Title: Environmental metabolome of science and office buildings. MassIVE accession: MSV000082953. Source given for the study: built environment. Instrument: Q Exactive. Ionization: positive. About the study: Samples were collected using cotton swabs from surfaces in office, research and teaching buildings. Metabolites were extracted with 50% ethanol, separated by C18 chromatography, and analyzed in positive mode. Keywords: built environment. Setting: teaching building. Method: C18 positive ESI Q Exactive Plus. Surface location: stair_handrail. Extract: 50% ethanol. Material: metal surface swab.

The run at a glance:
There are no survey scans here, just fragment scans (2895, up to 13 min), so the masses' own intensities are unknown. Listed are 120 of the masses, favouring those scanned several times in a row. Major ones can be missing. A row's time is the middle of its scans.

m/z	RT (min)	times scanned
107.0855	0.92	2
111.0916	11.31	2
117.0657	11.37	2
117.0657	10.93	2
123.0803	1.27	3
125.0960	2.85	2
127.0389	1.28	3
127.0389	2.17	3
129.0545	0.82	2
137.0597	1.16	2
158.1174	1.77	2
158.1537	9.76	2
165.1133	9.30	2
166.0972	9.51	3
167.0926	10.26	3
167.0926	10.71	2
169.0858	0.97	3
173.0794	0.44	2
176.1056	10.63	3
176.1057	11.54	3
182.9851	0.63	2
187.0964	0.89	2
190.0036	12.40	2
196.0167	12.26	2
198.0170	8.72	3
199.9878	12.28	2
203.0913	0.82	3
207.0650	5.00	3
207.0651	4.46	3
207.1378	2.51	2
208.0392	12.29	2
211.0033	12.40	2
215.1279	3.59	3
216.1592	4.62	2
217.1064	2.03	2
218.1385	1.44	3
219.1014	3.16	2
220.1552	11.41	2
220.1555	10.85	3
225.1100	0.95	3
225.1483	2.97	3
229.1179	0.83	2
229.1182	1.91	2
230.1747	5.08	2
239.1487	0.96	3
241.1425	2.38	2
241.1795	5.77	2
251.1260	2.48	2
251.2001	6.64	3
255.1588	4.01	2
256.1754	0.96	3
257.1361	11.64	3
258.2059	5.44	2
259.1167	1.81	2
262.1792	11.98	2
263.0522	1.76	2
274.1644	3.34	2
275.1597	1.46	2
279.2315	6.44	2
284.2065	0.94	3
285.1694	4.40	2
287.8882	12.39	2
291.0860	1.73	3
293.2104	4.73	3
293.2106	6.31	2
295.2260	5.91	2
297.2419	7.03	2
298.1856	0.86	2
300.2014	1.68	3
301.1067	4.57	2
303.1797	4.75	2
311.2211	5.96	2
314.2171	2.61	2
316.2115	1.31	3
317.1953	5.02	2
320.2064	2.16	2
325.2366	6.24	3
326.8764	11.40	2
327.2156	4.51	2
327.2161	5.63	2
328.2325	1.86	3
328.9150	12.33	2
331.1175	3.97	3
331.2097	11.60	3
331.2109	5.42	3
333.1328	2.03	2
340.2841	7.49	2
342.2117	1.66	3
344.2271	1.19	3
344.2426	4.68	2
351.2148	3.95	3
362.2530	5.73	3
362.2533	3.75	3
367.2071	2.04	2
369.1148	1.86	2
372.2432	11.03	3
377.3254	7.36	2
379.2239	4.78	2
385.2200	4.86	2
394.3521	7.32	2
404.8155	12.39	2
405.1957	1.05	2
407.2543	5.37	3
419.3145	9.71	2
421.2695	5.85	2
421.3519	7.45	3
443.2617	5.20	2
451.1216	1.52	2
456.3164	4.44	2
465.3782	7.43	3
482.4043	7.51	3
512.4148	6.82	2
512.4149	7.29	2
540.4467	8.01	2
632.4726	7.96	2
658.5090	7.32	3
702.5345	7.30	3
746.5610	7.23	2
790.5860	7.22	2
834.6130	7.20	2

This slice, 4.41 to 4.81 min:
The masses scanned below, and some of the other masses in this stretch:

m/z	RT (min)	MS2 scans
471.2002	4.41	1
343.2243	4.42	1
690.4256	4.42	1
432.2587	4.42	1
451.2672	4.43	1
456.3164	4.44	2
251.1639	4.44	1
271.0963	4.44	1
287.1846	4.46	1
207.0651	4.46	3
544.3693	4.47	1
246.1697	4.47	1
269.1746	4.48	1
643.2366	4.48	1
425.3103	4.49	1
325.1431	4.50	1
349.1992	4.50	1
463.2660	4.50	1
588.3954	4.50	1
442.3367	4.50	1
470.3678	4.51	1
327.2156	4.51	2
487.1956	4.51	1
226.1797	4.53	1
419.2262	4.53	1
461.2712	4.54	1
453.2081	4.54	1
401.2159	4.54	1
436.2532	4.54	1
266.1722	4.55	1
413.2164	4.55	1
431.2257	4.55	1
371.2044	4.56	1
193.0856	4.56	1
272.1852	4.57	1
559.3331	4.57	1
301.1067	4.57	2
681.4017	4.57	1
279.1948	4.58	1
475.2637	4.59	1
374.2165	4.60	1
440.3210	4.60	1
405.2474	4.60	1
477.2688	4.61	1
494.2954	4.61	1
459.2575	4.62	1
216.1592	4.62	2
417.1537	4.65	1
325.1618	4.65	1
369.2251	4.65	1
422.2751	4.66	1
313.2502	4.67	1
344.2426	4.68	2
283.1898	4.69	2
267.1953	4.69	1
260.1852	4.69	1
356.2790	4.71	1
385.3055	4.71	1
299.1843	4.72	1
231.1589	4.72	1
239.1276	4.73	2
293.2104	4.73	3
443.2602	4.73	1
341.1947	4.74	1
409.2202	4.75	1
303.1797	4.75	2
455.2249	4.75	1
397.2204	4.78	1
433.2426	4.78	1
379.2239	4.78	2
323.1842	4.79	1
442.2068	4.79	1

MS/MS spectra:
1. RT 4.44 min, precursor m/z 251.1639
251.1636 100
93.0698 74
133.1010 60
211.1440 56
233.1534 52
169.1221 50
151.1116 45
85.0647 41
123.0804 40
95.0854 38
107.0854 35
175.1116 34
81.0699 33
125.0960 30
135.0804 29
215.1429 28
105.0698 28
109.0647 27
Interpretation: Likely formula C15H22O3 ([M+H]+, ion C15H23O3+). (p = 0.84).
Fragment ions: 251.1636 = precursor | 233.1534 = C15H21O2+ (loss of H2O) | 215.1429 = C15H19O+ (loss of 2 H2O) | 175.1116 = C12H15O+ (loss of C3H8O2) | 169.1221 = C10H17O2+ (loss of C5H6O) | 151.1116 = C10H15O+ (loss of C5H8O2) | 135.0804 = C9H11O+ (loss of C6H12O2) | 133.1010 = C10H13+ (loss of C5H10O3) | 125.0960 = C8H13O+ (loss of C7H10O2) | 123.0804 = C8H11O+ (loss of C7H12O2) | 109.0647 = C7H9O+ (loss of C8H14O2) | 107.0854 = C8H11+ (loss of C7H12O3) | 105.0698 = C8H9+ (loss of C7H14O3) | 95.0854 = C7H11+ (loss of C8H12O3) | 93.0698 = C7H9+ (loss of C8H14O3) | 85.0647 = C5H9O+ (loss of C10H14O2) | 81.0699 = C6H9+ (loss of C9H14O3)

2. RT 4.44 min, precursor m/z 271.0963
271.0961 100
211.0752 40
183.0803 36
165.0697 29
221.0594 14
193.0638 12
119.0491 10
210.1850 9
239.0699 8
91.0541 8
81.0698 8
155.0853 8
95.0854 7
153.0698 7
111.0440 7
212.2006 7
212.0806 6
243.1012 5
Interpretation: [M+H]+ of C16H14O4; a weak lead is COc1cc(C=Cc2ccc(O)c(C=O)c2)ccc1O or something close to it. (p = 0.50).
Possible structures for C16H14O4 [M+H]+ (probability): COc1cc(C=Cc2ccc(O)c(C=O)c2)ccc1O: 0.12 | COc1cc(C=Cc2ccc(O)cc2)cc(C=O)c1O (in silico): 0.05 | none of these: 0.83
Fragment ions: 271.0961 = precursor | 243.1012 = C15H15O3+ (loss of CO) | 239.0699 = C15H11O3+ (loss of CH4O) | 221.0594 = C15H9O2+ | 211.0752 = C14H11O2+ (loss of C2H4O2) | 193.0638 = C14H9O+ (loss of C2H6O3) | 183.0803 = C13H11O+ (loss of C3H4O3) | 165.0697 = C13H9+ (loss of C3H6O4) | 155.0853 = C12H11+ (loss of C4H4O4) | 153.0698 = C12H9+ (loss of C4H6O4) | 119.0491 = C8H7O+ (loss of C8H8O3) | 111.0440 = C6H7O2+ (loss of C10H8O2) | 91.0541 = C7H7+ (loss of C9H8O4) | 81.0698 = C6H9+ (loss of C10H6O4)

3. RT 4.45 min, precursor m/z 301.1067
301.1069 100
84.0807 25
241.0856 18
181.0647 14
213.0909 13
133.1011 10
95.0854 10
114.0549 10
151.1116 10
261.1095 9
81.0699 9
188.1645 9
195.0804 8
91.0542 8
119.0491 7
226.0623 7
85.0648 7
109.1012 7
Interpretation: Neutral losses: C2H4O2 to 241.0856. Low-mass fragments fit 133.1011 C10H13+, 114.0549 C5H8NO2+, 95.0854 C7H11+, 91.0542 C7H7+, 85.0648 C5H9O+, 84.0807 C5H10N+, 81.0699 C6H9+. No formula scored well. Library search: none.

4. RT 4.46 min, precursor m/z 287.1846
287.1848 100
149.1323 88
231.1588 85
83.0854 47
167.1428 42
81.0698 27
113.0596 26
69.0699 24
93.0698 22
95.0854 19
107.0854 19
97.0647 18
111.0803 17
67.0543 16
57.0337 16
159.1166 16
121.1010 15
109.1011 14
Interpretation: Likely formula C15H26O5 ([M+H]+, ion C15H27O5+). (p = 0.86).
Possible structures for C15H26O5 [M+H]+ (probability): 12-(oxiran-2-ylmethoxy)-12-oxododecanoic acid, O=C(O)CCCCCCCCCCC(=O)OCC1CO1: 0.11 | O=C1CCCCCCCCCCC(=O)OC(CO)CO1 (in silico): 0.03 | none of these: 0.86
Fragment ions: 287.1848 = precursor | 231.1588 = C12H23O4+ (loss of C3H4O) | 167.1428 = C11H19O+ (loss of C4H8O4) | 159.1166 = C12H15+ | 149.1323 = C11H17+ (loss of C4H10O5) | 121.1010 = C9H13+ (loss of C6H14O5) | 113.0596 = C6H9O2+ (loss of C9H18O3) | 111.0803 = C7H11O+ (loss of C8H16O4) | 109.1011 = C8H13+ (loss of C7H14O5) | 107.0854 = C8H11+ (loss of C7H16O5) | 97.0647 = C6H9O+ (loss of C9H18O4) | 95.0854 = C7H11+ (loss of C8H16O5) | 93.0698 = C7H9+ (loss of C8H18O5) | 83.0854 = C6H11+ | 81.0698 = C6H9+ | 69.0699 = C5H9+ | 67.0543 = C5H7+ | 57.0337 = C3H5O+

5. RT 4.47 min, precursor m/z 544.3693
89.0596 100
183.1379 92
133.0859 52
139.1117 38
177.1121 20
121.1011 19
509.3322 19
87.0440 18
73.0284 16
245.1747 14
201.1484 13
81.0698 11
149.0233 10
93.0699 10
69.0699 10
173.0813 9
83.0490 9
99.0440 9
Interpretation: Likely formula C25H50O11 ([M+NH4]+, ion C25H54NO11+). (p = 0.96).
Fragment ions: 509.3322 = C25H49O10+ (loss of H2O + NH3) | 245.1747 = C13H25O4+ | 201.1484 = C11H21O3+ | 183.1379 = C11H19O2+ | 177.1121 = C8H17O4+ | 173.0813 = C8H13O4+ | 149.0233 = C8H5O3+ | 139.1117 = C9H15O+ | 133.0859 = C6H13O3+ | 121.1011 = C9H13+ | 99.0440 = C5H7O2+ | 93.0699 = C7H9+ | 89.0596 = C4H9O2+ | 87.0440 = C4H7O2+ | 83.0490 = C5H7O+ | 81.0698 = C6H9+ | 73.0284 = C3H5O2+ | 69.0699 = C5H9+

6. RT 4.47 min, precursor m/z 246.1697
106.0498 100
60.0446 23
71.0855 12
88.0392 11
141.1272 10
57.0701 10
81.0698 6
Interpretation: Ion formula C12H24NO4+; adduct and structure open. (p = 1.00).
Fragment ions: 141.1272 = C9H17O+ (loss of C3H7NO3) | 106.0498 = C3H8NO3+ (loss of C9H16O) | 88.0392 = C3H6NO2+ (loss of C9H18O2) | 81.0698 = C6H9+ (loss of C6H15NO4) | 71.0855 = C5H11+ (loss of C7H13NO4) | 60.0446 = C2H6NO+ (loss of C10H18O3) | 57.0701 = C4H9+ (loss of C8H15NO4)

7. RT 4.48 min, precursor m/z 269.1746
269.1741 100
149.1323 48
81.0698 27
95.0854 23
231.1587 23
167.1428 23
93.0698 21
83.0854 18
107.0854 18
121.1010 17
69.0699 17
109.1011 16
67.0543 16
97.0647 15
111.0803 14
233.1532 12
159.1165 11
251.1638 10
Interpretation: Elutes with scan 4, and the two masses fit one molecule, C15H26O5, as [M+H]+ there and [M+H-H2O]+ here. That would make the ion C15H25O4+.
Fragment ions: 269.1741 = precursor | 167.1428 = C11H19O+ (loss of C4H6O3) | 159.1165 = C12H15+ | 149.1323 = C11H17+ (loss of C4H8O4) | 121.1010 = C9H13+ (loss of C6H12O4) | 111.0803 = C7H11O+ (loss of C8H14O3) | 109.1011 = C8H13+ (loss of C7H12O4) | 107.0854 = C8H11+ (loss of C7H14O4) | 97.0647 = C6H9O+ (loss of C9H16O3) | 95.0854 = C7H11+ (loss of C8H14O4) | 93.0698 = C7H9+ (loss of C8H16O4) | 83.0854 = C6H11+ (loss of C9H14O4) | 81.0698 = C6H9+ (loss of C9H16O4) | 69.0699 = C5H9+ | 67.0543 = C5H7+

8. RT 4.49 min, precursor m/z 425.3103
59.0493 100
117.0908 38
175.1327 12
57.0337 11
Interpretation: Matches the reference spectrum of PPG (7). Formula C21H44O8, ion [M+H]+, structure CC(O)COC(C)COC(C)COC(C)COC(C)COC(C)COC(C)CO. Isomers are not excluded.
Fragment ions: 175.1327 = C9H19O3+ | 117.0908 = C6H13O2+ | 59.0493 = C3H7O+ | 57.0337 = C3H5O+

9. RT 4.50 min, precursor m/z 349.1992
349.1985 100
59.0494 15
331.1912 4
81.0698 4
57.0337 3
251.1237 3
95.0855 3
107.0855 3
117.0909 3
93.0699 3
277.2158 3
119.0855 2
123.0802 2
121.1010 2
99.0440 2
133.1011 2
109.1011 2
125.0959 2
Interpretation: Ion formula probably C20H29O5+. This scan alone may not settle the call. (p = 0.52).
Fragment ions: 349.1985 = precursor | 331.1912 = C20H27O4+ (loss of H2O) | 277.2158 = C18H29O2+ (loss of C2O3) | 133.1011 = C10H13+ | 125.0959 = C8H13O+ | 123.0802 = C8H11O+ | 121.1010 = C9H13+ | 119.0855 = C9H11+ | 117.0909 = C6H13O2+ | 109.1011 = C8H13+ | 107.0855 = C8H11+ | 99.0440 = C5H7O2+ | 95.0855 = C7H11+ | 93.0699 = C7H9+ | 81.0698 = C6H9+ | 59.0494 = C3H7O+ | 57.0337 = C3H5O+

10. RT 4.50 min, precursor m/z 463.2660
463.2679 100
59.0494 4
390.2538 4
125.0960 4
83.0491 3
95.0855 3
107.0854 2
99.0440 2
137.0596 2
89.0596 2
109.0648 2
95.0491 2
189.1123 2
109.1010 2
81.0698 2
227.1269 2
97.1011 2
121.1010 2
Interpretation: Comes out with scan 8, and together they fit one molecule, C21H44O8, as [M+H]+ there and [M+K]+ here. Going by this scan only: Ion formula probably C24H40NaO7+. This ion alone may not settle the call. (p = 0.63).
Fragment ions: 463.2679 = precursor | 227.1269 = C12H19O4+ | 189.1123 = C9H17O4+ | 137.0596 = C8H9O2+ | 125.0960 = C8H13O+ | 121.1010 = C9H13+ | 109.1010 = C8H13+ | 109.0648 = C7H9O+ | 107.0854 = C8H11+ | 99.0440 = C5H7O2+ | 97.1011 = C7H13+ | 95.0855 = C7H11+ | 95.0491 = C6H7O+ | 83.0491 = C5H7O+ | 81.0698 = C6H9+ | 59.0494 = C3H7O+

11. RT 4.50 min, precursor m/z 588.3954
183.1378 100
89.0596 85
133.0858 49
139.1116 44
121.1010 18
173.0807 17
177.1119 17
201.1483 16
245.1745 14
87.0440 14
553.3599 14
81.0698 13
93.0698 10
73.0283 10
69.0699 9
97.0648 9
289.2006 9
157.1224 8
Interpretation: Likely formula C27H54O12 ([M+NH4]+, ion C27H58NO12+). (p = 0.97).
Fragment ions: 289.2006 = C15H29O5+ | 245.1745 = C13H25O4+ | 201.1483 = C11H21O3+ | 183.1378 = C11H19O2+ | 177.1119 = C8H17O4+ | 173.0807 = C8H13O4+ | 157.1224 = C9H17O2+ | 139.1116 = C9H15O+ | 133.0858 = C6H13O3+ | 121.1010 = C9H13+ | 97.0648 = C6H9O+ | 93.0698 = C7H9+ | 89.0596 = C4H9O2+ | 87.0440 = C4H7O2+ | 81.0698 = C6H9+ | 73.0283 = C3H5O2+ | 69.0699 = C5H9+

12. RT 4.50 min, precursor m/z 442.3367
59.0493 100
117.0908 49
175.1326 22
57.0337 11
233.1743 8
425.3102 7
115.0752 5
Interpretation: Comes out with scan 8, and the two masses fit one molecule, C21H44O8, as [M+H]+ there and [M+NH4]+ here. [M+NH4]+ of C21H44O8, probably PPG (7), CC(O)COC(C)COC(C)COC(C)COC(C)COC(C)COC(C)CO. (p = 0.86).
Possible structures for C21H44O8 [M+NH4]+ (probability): PPG (7), CC(O)COC(C)COC(C)COC(C)COC(C)COC(C)COC(C)CO: 0.86 | CC(O)COCC(C)OCC(C)OCC(C)OCC(C)OCC(C)OCC(C)O: 0.03 | none of these: 0.11
Fragment ions: 425.3102 = C21H45O8+ (loss of NH3) | 233.1743 = C12H25O4+ | 175.1326 = C9H19O3+ | 117.0908 = C6H13O2+ | 115.0752 = C6H11O2+ | 59.0493 = C3H7O+ | 57.0337 = C3H5O+

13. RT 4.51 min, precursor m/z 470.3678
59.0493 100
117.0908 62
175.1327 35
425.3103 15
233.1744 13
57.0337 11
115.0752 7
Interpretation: Likely formula C23H48O8 ([M+NH4]+, ion C23H52NO8+). (p = 0.96).
Possible structures for C23H48O8 [M+NH4]+ (probability): CCOCC(C)OCC(C)OCC(C)OCC(C)OCC(C)OCC(C)OCC(C)O: 0.19 | CCOC(C)COC(C)COC(C)COC(C)COC(C)COC(C)COC(C)CO: 0.18 | none of these: 0.63
Fragment ions: 425.3103 = C21H45O8+ (loss of C2H7N) | 233.1744 = C12H25O4+ | 175.1327 = C9H19O3+ | 117.0908 = C6H13O2+ | 115.0752 = C6H11O2+ | 59.0493 = C3H7O+ | 57.0337 = C3H5O+

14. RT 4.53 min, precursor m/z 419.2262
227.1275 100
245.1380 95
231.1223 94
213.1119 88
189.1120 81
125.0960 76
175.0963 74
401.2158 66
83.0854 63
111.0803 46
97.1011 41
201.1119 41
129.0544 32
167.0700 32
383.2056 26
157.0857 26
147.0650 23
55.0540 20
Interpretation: Ion formula probably C20H35O9+.
Fragment ions: 401.2158 = C20H33O8+ (loss of H2O) | 383.2056 = C20H31O7+ (loss of 2 H2O) | 245.1380 = C12H21O5+ (loss of C8H14O4) | 231.1223 = C11H19O5+ (loss of C9H16O4) | 227.1275 = C12H19O4+ (loss of C8H16O5) | 213.1119 = C11H17O4+ | 201.1119 = C10H17O4+ | 189.1120 = C9H17O4+ | 175.0963 = C8H15O4+ | 167.0700 = C9H11O3+ | 157.0857 = C8H13O3+ | 147.0650 = C6H11O4+ | 129.0544 = C6H9O3+ | 125.0960 = C8H13O+ | 111.0803 = C7H11O+ | 97.1011 = C7H13+ | 83.0854 = C6H11+ | 55.0540 = C4H7+

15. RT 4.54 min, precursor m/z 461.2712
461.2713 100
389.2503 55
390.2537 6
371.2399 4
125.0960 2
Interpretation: Likely formula C21H42O9 ([M+Na]+, ion C21H42NaO9+). This scan alone may not settle the call. (p = 0.78).
Possible structures for C21H42O9 [M+Na]+ (probability): CC(O)COC(C)COC(C)COC(C)COC(C)COC(C)COC(C)C(=O)O (in silico): 0.06 | CC(O)COC(C)COC(C)COC(C)COC(C)COC(C)COCCC(=O)O: 0.04 | CC(=O)COC(C)COC(CO)COC(C)COC(C)COC(C)COC(C)CO (in silico): 0.04 | none of these: 0.86
Fragment ions: 461.2713 = precursor | 389.2503 = C18H38NaO7+ (loss of C3H4O2) | 371.2399 = C18H36NaO6+ (loss of C3H6O3) | 125.0960 = C8H13O+

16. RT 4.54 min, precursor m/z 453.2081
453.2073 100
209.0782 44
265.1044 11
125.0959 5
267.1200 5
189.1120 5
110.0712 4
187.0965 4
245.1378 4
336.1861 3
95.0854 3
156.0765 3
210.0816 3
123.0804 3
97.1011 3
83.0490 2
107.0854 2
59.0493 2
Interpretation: Likely formula C21H34O9 ([M+Na]+, ion C21H34NaO9+). (p = 0.87).
Fragment ions: 453.2073 = precursor | 267.1200 = C12H20NaO5+ (loss of C9H14O4) | 265.1044 = C12H18NaO5+ (loss of C9H16O4) | 245.1378 = C12H21O5+ | 209.0782 = C9H14NaO4+ | 189.1120 = C9H17O4+ | 187.0965 = C9H15O4+ | 125.0959 = C8H13O+ | 123.0804 = C8H11O+ | 107.0854 = C8H11+ | 97.1011 = C7H13+ | 95.0854 = C7H11+ | 83.0490 = C5H7O+ | 59.0493 = C3H7O+

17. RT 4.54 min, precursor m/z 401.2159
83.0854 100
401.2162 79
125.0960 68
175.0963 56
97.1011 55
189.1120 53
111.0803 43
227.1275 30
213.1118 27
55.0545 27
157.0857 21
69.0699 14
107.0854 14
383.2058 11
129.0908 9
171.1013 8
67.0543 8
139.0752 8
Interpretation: Ion formula probably C20H33O8+. (p = 0.70).
Fragment ions: 401.2162 = precursor | 383.2058 = C20H31O7+ (loss of H2O) | 227.1275 = C12H19O4+ (loss of C8H14O4) | 213.1118 = C11H17O4+ (loss of C9H16O4) | 189.1120 = C9H17O4+ | 175.0963 = C8H15O4+ | 171.1013 = C9H15O3+ | 157.0857 = C8H13O3+ | 139.0752 = C8H11O2+ | 129.0908 = C7H13O2+ | 125.0960 = C8H13O+ | 111.0803 = C7H11O+ | 107.0854 = C8H11+ | 97.1011 = C7H13+ | 83.0854 = C6H11+ | 69.0699 = C5H9+ | 67.0543 = C5H7+ | 55.0545 = C4H7+

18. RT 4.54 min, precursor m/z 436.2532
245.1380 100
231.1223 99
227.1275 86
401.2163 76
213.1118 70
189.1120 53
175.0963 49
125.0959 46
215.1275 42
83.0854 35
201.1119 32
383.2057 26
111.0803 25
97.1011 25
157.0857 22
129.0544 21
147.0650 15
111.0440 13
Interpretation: Ion formula probably C20H38NO9+.
Fragment ions: 401.2163 = C20H33O8+ (loss of H2O + NH3) | 383.2057 = C20H31O7+ (loss of 2 H2O + NH3) | 245.1380 = C12H21O5+ (loss of C8H17NO4) | 231.1223 = C11H19O5+ | 227.1275 = C12H19O4+ | 215.1275 = C11H19O4+ | 213.1118 = C11H17O4+ | 201.1119 = C10H17O4+ | 189.1120 = C9H17O4+ | 175.0963 = C8H15O4+ | 157.0857 = C8H13O3+ | 147.0650 = C6H11O4+ | 129.0544 = C6H9O3+ | 125.0959 = C8H13O+ | 111.0803 = C7H11O+ | 111.0440 = C6H7O2+ | 97.1011 = C7H13+ | 83.0854 = C6H11+

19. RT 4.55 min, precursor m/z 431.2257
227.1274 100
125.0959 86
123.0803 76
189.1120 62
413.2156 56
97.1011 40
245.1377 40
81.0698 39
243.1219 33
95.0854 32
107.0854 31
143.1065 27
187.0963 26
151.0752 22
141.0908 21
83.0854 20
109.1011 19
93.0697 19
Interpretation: Comes out with scan 16, and together they fit one molecule, C21H34O9, as [M+Na]+ there and [M+H]+ here. That would make the ion C21H35O9+.
Fragment ions: 413.2156 = C21H33O8+ (loss of H2O) | 245.1377 = C12H21O5+ (loss of C9H14O4) | 243.1219 = C12H19O5+ (loss of C9H16O4) | 227.1274 = C12H19O4+ | 189.1120 = C9H17O4+ | 187.0963 = C9H15O4+ | 151.0752 = C9H11O2+ | 143.1065 = C8H15O2+ | 141.0908 = C8H13O2+ | 125.0959 = C8H13O+ | 123.0803 = C8H11O+ | 109.1011 = C8H13+ | 107.0854 = C8H11+ | 97.1011 = C7H13+ | 95.0854 = C7H11+ | 93.0697 = C7H9+ | 83.0854 = C6H11+ | 81.0698 = C6H9+

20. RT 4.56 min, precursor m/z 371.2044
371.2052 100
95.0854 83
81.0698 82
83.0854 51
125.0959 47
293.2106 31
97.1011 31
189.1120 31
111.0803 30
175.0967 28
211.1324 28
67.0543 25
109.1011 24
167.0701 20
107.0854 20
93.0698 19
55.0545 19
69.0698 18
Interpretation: Low-mass fragments fit 125.0959 C8H13O+, 111.0803 C7H11O+, 109.1011 C8H13+, 107.0854 C8H11+, 97.1011 C7H13+, 95.0854 C7H11+, 93.0698 C7H9+, 83.0854 C6H11+, 81.0698 C6H9+, 69.0698 C5H9+, 67.0543 C5H7+, 55.0545 C4H7+. No formula scored well. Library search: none.

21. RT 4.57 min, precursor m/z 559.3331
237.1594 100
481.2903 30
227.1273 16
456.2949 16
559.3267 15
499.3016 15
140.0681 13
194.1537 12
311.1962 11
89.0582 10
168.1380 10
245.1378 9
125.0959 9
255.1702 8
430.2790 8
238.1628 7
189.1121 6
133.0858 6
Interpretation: Low-mass fragments fit 168.1380 C10H18NO+, 133.0858 C6H13O3+, 125.0959 C8H13O+. Tentative formulas, best first: C26H47N4O9+, score 0.47. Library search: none.

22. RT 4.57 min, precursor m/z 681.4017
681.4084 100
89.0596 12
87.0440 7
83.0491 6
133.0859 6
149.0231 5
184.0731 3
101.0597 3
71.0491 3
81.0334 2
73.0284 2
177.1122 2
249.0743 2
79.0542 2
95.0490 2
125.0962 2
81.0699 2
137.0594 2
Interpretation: Low-mass fragments fit 133.0859 C6H13O3+, 125.0962 C8H13O+, 101.0597 C5H9O2+, 95.0490 C6H7O+, 89.0596 C4H9O2+, 87.0440 C4H7O2+, 83.0491 C5H7O+, 81.0699 C6H9+, 81.0334 C5H5O+, 79.0542 C6H7+, 73.0284 C3H5O2+, 71.0491 C4H7O+. No formula scored well. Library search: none.

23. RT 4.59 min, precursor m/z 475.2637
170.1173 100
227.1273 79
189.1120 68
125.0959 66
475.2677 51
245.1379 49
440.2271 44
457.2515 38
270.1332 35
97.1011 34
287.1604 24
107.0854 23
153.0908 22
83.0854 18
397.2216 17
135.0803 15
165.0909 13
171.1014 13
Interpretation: Neutral losses: H2O + NH3 to 440.2271. Tentative formulas, best first: C22H39N2O9+, score 0.71. The first would be C22H38N2O9 as [M+H]+. Assuming C22H39N2O9+: peaks explained: 440.2271 C22H34NO8+, 397.2216 C21H33O7+, 287.1604 C13H23N2O5+, 270.1332 C13H20NO5+, 245.1379 C12H21O5+, 227.1273 C12H19O4+, 189.1120 C9H17O4+, 171.1014 C9H15O3+, 170.1173 C9H16NO2+, 165.0909 C10H13O2+, 153.0908 C9H13O2+, 135.0803 C9H11O+, 125.0959 C8H13O+, 107.0854 C8H11+, 97.1011 C7H13+, 83.0854 C6H11+. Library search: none.

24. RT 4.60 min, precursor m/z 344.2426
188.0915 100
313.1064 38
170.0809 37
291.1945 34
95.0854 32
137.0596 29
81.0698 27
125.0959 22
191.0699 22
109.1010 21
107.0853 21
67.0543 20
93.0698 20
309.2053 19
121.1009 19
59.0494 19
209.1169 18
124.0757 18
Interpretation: Likely formula C18H33NO5 ([M+H]+, ion C18H34NO5+). This scan alone may not settle the call. (p = 0.90).
Fragment ions: 309.2053 = C18H29O4+ (loss of H2O + NH3) | 291.1945 = C18H27O3+ (loss of 2 H2O + NH3) | 188.0915 = C8H14NO4+ (loss of C10H20O) | 170.0809 = C8H12NO3+ (loss of C10H22O2) | 137.0596 = C8H9O2+ | 125.0959 = C8H13O+ | 124.0757 = C7H10NO+ | 121.1009 = C9H13+ | 109.1010 = C8H13+ | 107.0853 = C8H11+ | 95.0854 = C7H11+ | 93.0698 = C7H9+ | 81.0698 = C6H9+ | 67.0543 = C5H7+ | 59.0494 = C3H7O+

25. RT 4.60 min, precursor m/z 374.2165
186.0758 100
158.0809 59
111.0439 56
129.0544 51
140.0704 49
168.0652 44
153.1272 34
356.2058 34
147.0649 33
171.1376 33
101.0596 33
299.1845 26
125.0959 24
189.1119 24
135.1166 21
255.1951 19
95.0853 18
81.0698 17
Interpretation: Likely formula C18H31NO7 ([M+H]+, ion C18H32NO7+). (p = 1.00).
Fragment ions: 356.2058 = C18H30NO6+ (loss of H2O) | 299.1845 = C16H27O5+ (loss of C2H5NO2) | 255.1951 = C15H27O3+ (loss of C3H5NO4) | 189.1119 = C9H17O4+ (loss of C9H15NO3) | 186.0758 = C8H12NO4+ (loss of C10H20O3) | 171.1376 = C10H19O2+ | 168.0652 = C8H10NO3+ | 158.0809 = C7H12NO3+ | 153.1272 = C10H17O+ | 147.0649 = C6H11O4+ | 140.0704 = C7H10NO2+ | 135.1166 = C10H15+ | 129.0544 = C6H9O3+ | 125.0959 = C8H13O+ | 111.0439 = C6H7O2+ | 101.0596 = C5H9O2+ | 95.0853 = C7H11+ | 81.0698 = C6H9+

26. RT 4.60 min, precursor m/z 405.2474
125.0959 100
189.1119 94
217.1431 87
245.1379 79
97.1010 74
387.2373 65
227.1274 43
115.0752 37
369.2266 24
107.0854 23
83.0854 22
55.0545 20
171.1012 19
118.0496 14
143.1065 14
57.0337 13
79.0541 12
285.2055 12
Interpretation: Ion formula probably C20H37O8+.
Fragment ions: 387.2373 = C20H35O7+ (loss of H2O) | 369.2266 = C20H33O6+ (loss of 2 H2O) | 285.2055 = C16H29O4+ (loss of C4H8O4) | 245.1379 = C12H21O5+ (loss of C8H16O3) | 227.1274 = C12H19O4+ (loss of C8H18O4) | 217.1431 = C11H21O4+ (loss of C9H16O4) | 189.1119 = C9H17O4+ | 171.1012 = C9H15O3+ | 143.1065 = C8H15O2+ | 125.0959 = C8H13O+ | 115.0752 = C6H11O2+ | 107.0854 = C8H11+ | 97.1010 = C7H13+ | 83.0854 = C6H11+ | 79.0541 = C6H7+ | 57.0337 = C3H5O+ | 55.0545 = C4H7+

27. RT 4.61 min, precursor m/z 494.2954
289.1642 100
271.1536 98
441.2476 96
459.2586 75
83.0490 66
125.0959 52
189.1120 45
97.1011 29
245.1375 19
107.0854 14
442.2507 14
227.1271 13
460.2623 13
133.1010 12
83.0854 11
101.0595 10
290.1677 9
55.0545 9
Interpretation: Ion formula probably C23H44NO10+.
Fragment ions: 459.2586 = C23H39O9+ (loss of H2O + NH3) | 441.2476 = C23H37O8+ (loss of 2 H2O + NH3) | 289.1642 = C14H25O6+ | 271.1536 = C14H23O5+ | 245.1375 = C12H21O5+ | 227.1271 = C12H19O4+ | 189.1120 = C9H17O4+ | 133.1010 = C10H13+ | 125.0959 = C8H13O+ | 107.0854 = C8H11+ | 101.0595 = C5H9O2+ | 97.1011 = C7H13+ | 83.0854 = C6H11+ | 83.0490 = C5H7O+ | 55.0545 = C4H7+

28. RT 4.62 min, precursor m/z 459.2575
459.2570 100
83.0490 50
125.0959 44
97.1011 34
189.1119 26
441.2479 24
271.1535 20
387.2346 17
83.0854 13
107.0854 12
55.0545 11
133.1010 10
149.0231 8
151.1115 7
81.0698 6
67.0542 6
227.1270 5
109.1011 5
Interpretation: Neutral losses: H2O to 441.2479. Tentative formulas, best first: C23H39O9+, score 0.90. Assuming C23H39O9+: peaks explained: 441.2479 C23H37O8+, 271.1535 C14H23O5+, 227.1270 C12H19O4+, 189.1119 C9H17O4+, 151.1115 C10H15O+, 149.0231 C8H5O3+, 133.1010 C10H13+, 125.0959 C8H13O+, 109.1011 C8H13+, 107.0854 C8H11+, 97.1011 C7H13+, 83.0854 C6H11+, 83.0490 C5H7O+, 81.0698 C6H9+, 67.0542 C5H7+, 55.0545 C4H7+. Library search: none.

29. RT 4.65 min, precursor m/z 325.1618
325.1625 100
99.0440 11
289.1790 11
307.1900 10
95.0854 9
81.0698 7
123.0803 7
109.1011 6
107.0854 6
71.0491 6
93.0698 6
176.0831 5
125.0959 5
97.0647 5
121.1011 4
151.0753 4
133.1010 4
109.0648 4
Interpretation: Ion formula probably C15H26NaO6+. (p = 0.56).
Fragment ions: 325.1625 = precursor | 176.0831 = C11H12O2+• | 151.0753 = C9H11O2+ | 133.1010 = C10H13+ | 125.0959 = C8H13O+ | 123.0803 = C8H11O+ | 121.1011 = C9H13+ | 109.1011 = C8H13+ | 109.0648 = C7H9O+ | 107.0854 = C8H11+ | 99.0440 = C5H7O2+ | 97.0647 = C6H9O+ | 95.0854 = C7H11+ | 93.0698 = C7H9+ | 81.0698 = C6H9+ | 71.0491 = C4H7O+

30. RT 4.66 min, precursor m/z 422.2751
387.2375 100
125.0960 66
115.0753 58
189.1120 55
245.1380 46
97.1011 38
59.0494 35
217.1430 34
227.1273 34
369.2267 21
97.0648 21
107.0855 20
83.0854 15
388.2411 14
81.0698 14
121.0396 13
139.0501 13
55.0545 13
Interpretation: Ion formula probably C20H40NO8+.
Fragment ions: 387.2375 = C20H35O7+ (loss of H2O + NH3) | 369.2267 = C20H33O6+ (loss of 2 H2O + NH3) | 245.1380 = C12H21O5+ (loss of C8H19NO3) | 227.1273 = C12H19O4+ | 217.1430 = C11H21O4+ | 189.1120 = C9H17O4+ | 125.0960 = C8H13O+ | 115.0753 = C6H11O2+ | 107.0855 = C8H11+ | 97.1011 = C7H13+ | 97.0648 = C6H9O+ | 83.0854 = C6H11+ | 81.0698 = C6H9+ | 59.0494 = C3H7O+ | 55.0545 = C4H7+

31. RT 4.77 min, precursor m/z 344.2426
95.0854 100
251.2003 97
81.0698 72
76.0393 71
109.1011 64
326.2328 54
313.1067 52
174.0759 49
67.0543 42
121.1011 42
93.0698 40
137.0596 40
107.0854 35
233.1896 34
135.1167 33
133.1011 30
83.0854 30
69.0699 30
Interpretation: Likely formula C18H33NO5 ([M+H]+, ion C18H34NO5+). (p = 0.94). Class: Carboxylic acids and derivatives.
Possible structures for C18H33NO5 [M+H]+ (probability): O=C(O)CNC(=O)CCCCCCCCC(=O)CCCCCCO (in silico): 0.09 | 16-(carboxymethylamino)-16-oxohexadecanoic acid, O=C(O)CCCCCCCCCCCCCCC(=O)NCC(=O)O (in silico): 0.03 | none of these: 0.88
Fragment ions: 326.2328 = C18H32NO4+ (loss of H2O) | 251.2003 = C16H27O2+ (loss of C2H7NO3) | 233.1896 = C16H25O+ | 174.0759 = C7H12NO4+ (loss of C11H22O) | 137.0596 = C8H9O2+ | 135.1167 = C10H15+ | 133.1011 = C10H13+ | 121.1011 = C9H13+ | 109.1011 = C8H13+ | 107.0854 = C8H11+ | 95.0854 = C7H11+ | 93.0698 = C7H9+ | 83.0854 = C6H11+ | 81.0698 = C6H9+ | 76.0393 = C2H6NO2+ | 69.0699 = C5H9+ | 67.0543 = C5H7+

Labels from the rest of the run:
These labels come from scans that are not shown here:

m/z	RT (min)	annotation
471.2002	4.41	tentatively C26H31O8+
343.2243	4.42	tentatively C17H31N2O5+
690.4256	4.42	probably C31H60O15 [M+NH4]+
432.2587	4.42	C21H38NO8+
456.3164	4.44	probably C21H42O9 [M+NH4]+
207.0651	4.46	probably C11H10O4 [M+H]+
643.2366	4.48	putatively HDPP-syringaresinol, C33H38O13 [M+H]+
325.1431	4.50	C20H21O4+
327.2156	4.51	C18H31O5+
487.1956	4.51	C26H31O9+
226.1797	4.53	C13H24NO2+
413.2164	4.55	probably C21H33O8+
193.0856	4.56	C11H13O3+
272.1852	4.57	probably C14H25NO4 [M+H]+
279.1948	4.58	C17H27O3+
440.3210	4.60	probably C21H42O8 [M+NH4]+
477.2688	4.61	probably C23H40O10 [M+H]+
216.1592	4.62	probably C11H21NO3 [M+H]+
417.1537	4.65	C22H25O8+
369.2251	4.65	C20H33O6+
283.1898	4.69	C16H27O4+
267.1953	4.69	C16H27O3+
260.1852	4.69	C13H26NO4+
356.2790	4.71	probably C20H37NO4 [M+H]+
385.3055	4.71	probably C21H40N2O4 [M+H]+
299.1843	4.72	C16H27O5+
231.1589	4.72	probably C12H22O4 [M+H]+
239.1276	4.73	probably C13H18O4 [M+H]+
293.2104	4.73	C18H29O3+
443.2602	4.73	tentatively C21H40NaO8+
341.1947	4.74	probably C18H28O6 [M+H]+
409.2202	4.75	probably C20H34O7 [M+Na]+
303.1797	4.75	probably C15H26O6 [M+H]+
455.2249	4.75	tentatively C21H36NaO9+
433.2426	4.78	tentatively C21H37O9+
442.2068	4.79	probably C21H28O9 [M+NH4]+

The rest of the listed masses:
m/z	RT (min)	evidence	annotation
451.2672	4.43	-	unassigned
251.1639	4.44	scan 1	probably C15H22O3 [M+H]+
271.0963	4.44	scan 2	tentatively COc1cc(C=Cc2ccc(O)c(C=O)c2)ccc1O or an isomer, C16H14O4 [M+H]+
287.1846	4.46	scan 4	probably C15H26O5 [M+H]+
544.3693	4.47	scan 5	probably C25H50O11 [M+NH4]+
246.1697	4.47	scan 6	C12H24NO4+
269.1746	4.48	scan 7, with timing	probably [M+H-H2O]+ of the molecule that gives 287.1846 (C15H26O5)
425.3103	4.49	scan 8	putatively PPG (7), C21H44O8 [M+H]+, usually a lab contaminant
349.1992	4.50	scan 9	tentatively C20H29O5+
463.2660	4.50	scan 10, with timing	tentatively C24H40NaO7+, though it may just be [M+K]+ of the molecule that gives 425.3103 (putatively PPG (7)), usually a lab contaminant
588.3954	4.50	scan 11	probably C27H54O12 [M+NH4]+
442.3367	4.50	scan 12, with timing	probably [M+NH4]+ of the molecule that gives 425.3103 (putatively PPG (7)), usually a lab contaminant
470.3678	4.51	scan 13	probably C23H48O8 [M+NH4]+
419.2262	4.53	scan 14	tentatively C20H35O9+
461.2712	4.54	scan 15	probably C21H42O9 [M+Na]+
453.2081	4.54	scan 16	probably C21H34O9 [M+Na]+
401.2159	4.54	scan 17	tentatively C20H33O8+
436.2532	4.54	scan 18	tentatively C20H38NO9+
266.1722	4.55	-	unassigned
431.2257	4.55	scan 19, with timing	probably [M+H]+ of the molecule that gives 453.2081 (C21H34O9)
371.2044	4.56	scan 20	unassigned
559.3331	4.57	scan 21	unassigned
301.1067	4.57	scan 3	unassigned
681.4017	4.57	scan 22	unassigned
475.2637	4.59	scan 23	unassigned
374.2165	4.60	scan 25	probably C18H31NO7 [M+H]+
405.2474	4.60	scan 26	tentatively C20H37O8+
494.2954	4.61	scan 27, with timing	probably [M+NH4]+ of the molecule that gives 477.2688 (C23H40O10)
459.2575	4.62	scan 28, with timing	probably [M+H-H2O]+ of the molecule that gives 477.2688 (C23H40O10)
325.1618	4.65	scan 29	tentatively C15H26NaO6+
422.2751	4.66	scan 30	tentatively C20H40NO8+
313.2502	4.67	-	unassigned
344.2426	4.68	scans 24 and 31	probably C18H33NO5 [M+H]+
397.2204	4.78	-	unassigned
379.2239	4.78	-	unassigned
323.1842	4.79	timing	probably [M+H-H2O]+ of the molecule that gives 341.1947 (C18H28O6)

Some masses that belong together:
- At 4.46 min, 2 masses probably come from one molecule, C15H26O5: 287.1846 [M+H]+ and 269.1746 [M+H-H2O]+.
- At 4.49 min, 2 masses probably come from one molecule, putatively PPG (7) (C21H44O8), usually a lab contaminant: 425.3103 [M+H]+ and 442.3367 [M+NH4]+.
- At 4.54 min, 2 masses probably come from one molecule, C21H34O9: 453.2081 [M+Na]+ and 431.2257 [M+H]+.
- At 4.61 min, 3 masses probably come from one molecule, C23H40O10: 477.2688 [M+H]+, 494.2954 [M+NH4]+ and 459.2575 [M+H-H2O]+.
- At 4.74 min, 2 masses probably come from one molecule, C18H28O6: 341.1947 [M+H]+ and 323.1842 [M+H-H2O]+.